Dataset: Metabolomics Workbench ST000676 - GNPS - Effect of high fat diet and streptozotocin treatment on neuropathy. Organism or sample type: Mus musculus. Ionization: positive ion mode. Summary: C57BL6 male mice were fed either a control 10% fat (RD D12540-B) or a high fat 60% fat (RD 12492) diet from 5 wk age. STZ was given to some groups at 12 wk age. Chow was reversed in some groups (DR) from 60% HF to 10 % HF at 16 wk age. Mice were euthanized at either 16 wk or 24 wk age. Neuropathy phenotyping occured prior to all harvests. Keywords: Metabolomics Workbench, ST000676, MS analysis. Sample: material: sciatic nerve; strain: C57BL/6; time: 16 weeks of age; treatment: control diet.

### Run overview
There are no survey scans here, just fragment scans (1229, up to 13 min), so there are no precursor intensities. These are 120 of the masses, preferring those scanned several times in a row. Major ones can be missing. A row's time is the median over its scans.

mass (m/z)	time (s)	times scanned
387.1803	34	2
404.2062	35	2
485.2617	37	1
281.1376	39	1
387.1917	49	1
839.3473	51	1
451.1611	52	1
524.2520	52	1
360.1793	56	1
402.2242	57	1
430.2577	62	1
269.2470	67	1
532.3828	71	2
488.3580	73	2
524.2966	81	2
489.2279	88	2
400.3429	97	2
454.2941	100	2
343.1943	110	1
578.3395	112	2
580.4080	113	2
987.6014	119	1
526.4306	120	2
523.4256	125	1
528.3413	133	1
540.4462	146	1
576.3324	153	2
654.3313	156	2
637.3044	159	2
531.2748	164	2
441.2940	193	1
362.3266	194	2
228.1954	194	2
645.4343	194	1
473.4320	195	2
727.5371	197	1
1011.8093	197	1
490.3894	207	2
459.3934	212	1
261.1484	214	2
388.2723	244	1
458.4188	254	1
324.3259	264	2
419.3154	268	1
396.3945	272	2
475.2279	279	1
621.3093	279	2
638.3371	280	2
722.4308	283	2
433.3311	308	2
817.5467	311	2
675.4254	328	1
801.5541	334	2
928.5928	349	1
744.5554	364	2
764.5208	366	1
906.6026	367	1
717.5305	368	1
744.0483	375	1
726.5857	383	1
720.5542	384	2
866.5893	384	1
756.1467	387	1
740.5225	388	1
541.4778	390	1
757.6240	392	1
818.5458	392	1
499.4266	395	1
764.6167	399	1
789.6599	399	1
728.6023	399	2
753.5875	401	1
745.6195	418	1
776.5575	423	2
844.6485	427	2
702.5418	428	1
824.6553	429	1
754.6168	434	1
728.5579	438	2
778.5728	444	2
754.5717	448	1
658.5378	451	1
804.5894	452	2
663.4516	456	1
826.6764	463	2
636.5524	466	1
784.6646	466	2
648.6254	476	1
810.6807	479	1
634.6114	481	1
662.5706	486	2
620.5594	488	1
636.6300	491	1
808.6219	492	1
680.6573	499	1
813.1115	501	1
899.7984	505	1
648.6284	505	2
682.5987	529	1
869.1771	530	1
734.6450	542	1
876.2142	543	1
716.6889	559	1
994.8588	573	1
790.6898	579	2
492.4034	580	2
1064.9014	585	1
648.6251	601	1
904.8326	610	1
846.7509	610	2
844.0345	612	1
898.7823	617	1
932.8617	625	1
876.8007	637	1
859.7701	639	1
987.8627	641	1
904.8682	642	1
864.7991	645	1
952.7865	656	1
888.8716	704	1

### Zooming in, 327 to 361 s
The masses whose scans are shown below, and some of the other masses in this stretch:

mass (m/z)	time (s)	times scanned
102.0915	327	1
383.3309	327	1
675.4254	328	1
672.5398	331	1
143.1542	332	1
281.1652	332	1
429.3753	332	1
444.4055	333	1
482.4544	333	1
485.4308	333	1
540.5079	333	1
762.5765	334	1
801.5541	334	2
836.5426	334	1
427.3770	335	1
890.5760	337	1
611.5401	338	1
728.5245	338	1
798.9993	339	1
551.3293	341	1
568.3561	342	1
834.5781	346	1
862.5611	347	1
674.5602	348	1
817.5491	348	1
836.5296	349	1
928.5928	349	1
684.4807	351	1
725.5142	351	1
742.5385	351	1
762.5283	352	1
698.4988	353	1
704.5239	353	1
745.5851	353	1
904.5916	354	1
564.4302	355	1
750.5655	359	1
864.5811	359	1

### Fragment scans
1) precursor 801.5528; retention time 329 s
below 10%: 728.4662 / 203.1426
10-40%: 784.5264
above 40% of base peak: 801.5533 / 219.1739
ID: Neutral losses: NH3 to 784.5264. [M+NH4]+ of C48H69N3O6; best candidate, uncertain: Irganox 3114, CC(C)(C)c1cc(Cn2c(=O)n(Cc3cc(C(C)(C)C)c(O)c(C(C)(C)C)c3)c(=O)n(Cc3cc(C(C)(C)C)c(O)c(C(C)(C)C)c3)c2=O)cc(C(C)(C)C)c1O. Class: Benzene and substituted derivatives.
Structure candidates for C48H69N3O6 [M+NH4]+, most likely first:
Irganox 3114, CC(C)(C)c1cc(Cn2c(=O)n(Cc3cc(C(C)(C)C)c(O)c(C(C)(C)C)c3)c(=O)n(Cc3cc(C(C)(C)C)c(O)c(C(C)(C)C)c3)c2=O)cc(C(C)(C)C)c1O (65%)
not listed (35%)

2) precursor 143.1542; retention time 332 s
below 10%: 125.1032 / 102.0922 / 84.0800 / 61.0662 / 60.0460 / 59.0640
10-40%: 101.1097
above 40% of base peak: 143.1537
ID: Neutral losses: C3H9N to 84.0800. Ion formula probably C8H19N2+. A better scan would help confirm this.

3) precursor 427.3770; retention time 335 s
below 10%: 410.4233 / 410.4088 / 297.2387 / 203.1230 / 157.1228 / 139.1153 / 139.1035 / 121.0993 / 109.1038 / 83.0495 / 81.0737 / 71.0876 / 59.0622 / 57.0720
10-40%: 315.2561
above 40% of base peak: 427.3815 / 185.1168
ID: Small ions: 83.0495 C5H7O+. Formula candidates: C26H51O4+ 0.15.

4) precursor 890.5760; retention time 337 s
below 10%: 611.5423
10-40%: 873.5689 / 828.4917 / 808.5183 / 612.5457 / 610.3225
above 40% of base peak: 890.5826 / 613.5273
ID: Ion formula probably C46H85NO13P+. Another ion of the same compound would help confirm this.

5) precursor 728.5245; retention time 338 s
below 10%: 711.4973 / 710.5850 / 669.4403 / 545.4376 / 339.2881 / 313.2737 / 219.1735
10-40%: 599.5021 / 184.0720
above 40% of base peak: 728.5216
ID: [M+H]+ of PC 32:3, C40H74NO8P (rule-based lipid annotation).

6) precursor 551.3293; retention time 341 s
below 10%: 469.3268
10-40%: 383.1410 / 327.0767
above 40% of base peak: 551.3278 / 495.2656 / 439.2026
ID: Neutral losses: C4H8 to 495.2656. [M+H]+ of C34H47O4P; best candidate, uncertain: bis(2,4-ditert-butylphenyl) phenyl phosphate, CC(C)(C)c1ccc(OP(=O)(Oc2ccccc2)Oc2ccc(C(C)(C)C)cc2C(C)(C)C)c(C(C)(C)C)c1. Class: Organic phosphoric acids and derivatives.
Structure candidates for C34H47O4P [M+H]+, most likely first:
bis(2,4-ditert-butylphenyl) phenyl phosphate, CC(C)(C)c1ccc(OP(=O)(Oc2ccccc2)Oc2ccc(C(C)(C)C)cc2C(C)(C)C)c(C(C)(C)C)c1 (55%)
not listed (45%)

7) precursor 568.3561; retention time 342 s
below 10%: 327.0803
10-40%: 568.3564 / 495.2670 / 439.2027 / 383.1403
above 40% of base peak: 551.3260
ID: Elutes with scan 6, and the two masses fit one molecule, C34H47O4P, as [M+H]+ there and [M+NH4]+ here. That would make the ion C34H51NO4P+.
Structure candidates for C34H47O4P [M+NH4]+, most likely first:
bis(2,4-ditert-butylphenyl) phenyl phosphate, CC(C)(C)c1ccc(OP(=O)(Oc2ccccc2)Oc2ccc(C(C)(C)C)cc2C(C)(C)C)c(C(C)(C)C)c1 (22%)
CC(C)(C)c1ccc(OP(=O)(Oc2ccc(C(C)(C)C)cc2)Oc2ccc(C(C)(C)C)cc2C(C)(C)C)cc1 (in silico) (12%)
not listed (66%)

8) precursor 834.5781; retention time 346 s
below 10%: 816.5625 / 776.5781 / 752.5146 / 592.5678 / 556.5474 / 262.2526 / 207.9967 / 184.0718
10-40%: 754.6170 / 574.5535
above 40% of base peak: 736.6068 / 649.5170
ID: Likely the lipid SHexCer 38:2;O2 (C44H83NO11S, [M+H]+).

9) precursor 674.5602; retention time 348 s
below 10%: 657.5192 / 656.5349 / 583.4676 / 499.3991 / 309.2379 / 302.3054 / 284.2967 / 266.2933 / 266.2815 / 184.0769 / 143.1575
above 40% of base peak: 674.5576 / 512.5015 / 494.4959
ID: Neutral losses: C6H12O6 to 494.4959. Tentatively the lipid HexCer 32:0;O2 (C38H75NO8, [M+H]+).

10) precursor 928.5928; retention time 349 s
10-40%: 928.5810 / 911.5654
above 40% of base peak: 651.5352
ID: Neutral losses: NH3 to 911.5654. Tentatively the lipid PI 40:6 (C49H83O13P, [M+NH4]+).

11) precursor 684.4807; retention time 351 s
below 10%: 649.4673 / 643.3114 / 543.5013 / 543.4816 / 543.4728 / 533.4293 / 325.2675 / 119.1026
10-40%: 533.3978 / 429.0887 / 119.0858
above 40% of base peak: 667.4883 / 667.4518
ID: Neutral losses: NH3 to 667.4518. Small ions: 119.0858 C9H11+.

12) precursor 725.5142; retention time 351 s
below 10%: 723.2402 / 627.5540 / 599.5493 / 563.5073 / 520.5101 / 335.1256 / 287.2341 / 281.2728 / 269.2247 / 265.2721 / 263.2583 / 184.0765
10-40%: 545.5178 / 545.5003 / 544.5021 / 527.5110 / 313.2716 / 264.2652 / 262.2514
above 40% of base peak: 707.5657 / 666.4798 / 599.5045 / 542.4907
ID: Ion C41H74O8P+, likely [M+H]+ of C41H73O8P; structure open.

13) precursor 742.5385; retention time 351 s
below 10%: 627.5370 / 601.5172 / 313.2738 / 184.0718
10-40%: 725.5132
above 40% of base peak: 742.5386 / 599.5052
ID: Appears at about the same time as scan 12, and the two masses fit one molecule, C41H73O8P, as [M+H]+ there and [M+NH4]+ here. So this ion is probably C41H77NO8P+.

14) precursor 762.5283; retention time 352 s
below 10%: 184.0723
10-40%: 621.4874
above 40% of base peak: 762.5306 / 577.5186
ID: Ion C40H77NO10P+, likely [M+H]+ of C40H76NO10P; structure open.

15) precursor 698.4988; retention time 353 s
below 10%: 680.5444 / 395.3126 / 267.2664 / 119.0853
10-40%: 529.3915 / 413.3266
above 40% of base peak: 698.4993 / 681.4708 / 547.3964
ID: Neutral losses: NH3 to 681.4708. Ion formula probably C42H68NO7+.
Structure candidates for C42H64O7 [M+NH4]+, most likely first:
CCCCCCCCCCCCCCCCCC(=O)OCC(O)C1OC(c2ccc(C)c(C)c2)OC2COC(c3ccc(C)c(C)c3)OC21 (23%)
not listed (77%)

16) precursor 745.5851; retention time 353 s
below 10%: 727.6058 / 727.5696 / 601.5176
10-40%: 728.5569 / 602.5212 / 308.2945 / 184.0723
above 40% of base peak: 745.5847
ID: Neutral losses: NH3 to 728.5569. Ion formula probably C41H82N2O7P+. A better scan would help confirm this.

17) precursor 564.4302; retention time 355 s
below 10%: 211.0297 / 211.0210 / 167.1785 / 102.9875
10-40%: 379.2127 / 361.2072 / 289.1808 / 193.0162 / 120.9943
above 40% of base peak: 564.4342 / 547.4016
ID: Formula candidates: C30H62NO6S+ 0.45.

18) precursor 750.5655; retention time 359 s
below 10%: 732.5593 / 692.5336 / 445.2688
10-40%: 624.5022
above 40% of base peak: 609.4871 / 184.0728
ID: Formula candidates: C47H76NO6+ 0.22.

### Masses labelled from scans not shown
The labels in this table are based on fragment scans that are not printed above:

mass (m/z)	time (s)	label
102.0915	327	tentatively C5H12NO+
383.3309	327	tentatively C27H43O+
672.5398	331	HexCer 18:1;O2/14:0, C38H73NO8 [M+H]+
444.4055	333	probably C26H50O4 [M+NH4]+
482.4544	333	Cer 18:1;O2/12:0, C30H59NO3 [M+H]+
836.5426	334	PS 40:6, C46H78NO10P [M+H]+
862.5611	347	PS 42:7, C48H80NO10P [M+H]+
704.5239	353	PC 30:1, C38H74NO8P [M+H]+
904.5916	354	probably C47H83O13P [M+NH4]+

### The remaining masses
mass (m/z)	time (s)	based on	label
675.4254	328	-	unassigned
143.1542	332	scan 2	tentatively C8H19N2+
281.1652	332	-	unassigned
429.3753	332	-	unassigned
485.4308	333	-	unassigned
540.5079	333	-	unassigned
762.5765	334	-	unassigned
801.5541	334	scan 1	tentatively Irganox 3114, C48H69N3O6 [M+NH4]+, usually a lab contaminant
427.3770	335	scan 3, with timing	probably [M+H]+ of the molecule that gives 444.4055 (C26H50O4)
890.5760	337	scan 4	tentatively C46H85NO13P+
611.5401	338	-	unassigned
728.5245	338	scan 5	PC 32:3, C40H74NO8P [M+H]+
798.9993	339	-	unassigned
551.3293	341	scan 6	tentatively bis(2,4-ditert-butylphenyl) phenyl phosphate, C34H47O4P [M+H]+, usually a lab contaminant
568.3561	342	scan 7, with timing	probably [M+NH4]+ of the molecule that gives 551.3293 (tentatively bis(2,4-ditert-butylphenyl) phenyl phosphate), usually a lab contaminant
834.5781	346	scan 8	likely SHexCer 38:2;O2, C44H83NO11S [M+H]+
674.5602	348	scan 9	tentatively HexCer 32:0;O2, C38H75NO8 [M+H]+
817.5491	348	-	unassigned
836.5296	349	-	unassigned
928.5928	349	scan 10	tentatively PI 40:6, C49H83O13P [M+NH4]+
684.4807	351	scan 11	unassigned
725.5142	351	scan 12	probably C41H73O8P [M+H]+
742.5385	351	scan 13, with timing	probably [M+NH4]+ of the molecule that gives 725.5142 (C41H73O8P)
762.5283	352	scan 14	probably C40H76NO10P [M+H]+
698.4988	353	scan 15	tentatively C42H68NO7+
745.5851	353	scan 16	tentatively C41H82N2O7P+
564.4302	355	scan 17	unassigned
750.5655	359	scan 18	unassigned
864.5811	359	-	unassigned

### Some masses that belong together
- At 333 s, 2 masses probably come from one molecule, C26H50O4: 444.4055 [M+NH4]+ and 427.3770 [M+H]+.
- At 341 s, 2 masses probably come from one molecule, tentatively bis(2,4-ditert-butylphenyl) phenyl phosphate (C34H47O4P), usually a lab contaminant: 551.3293 [M+H]+ and 568.3561 [M+NH4]+.
- At 351 s, 2 masses probably come from one molecule, C41H73O8P: 725.5142 [M+H]+ and 742.5385 [M+NH4]+.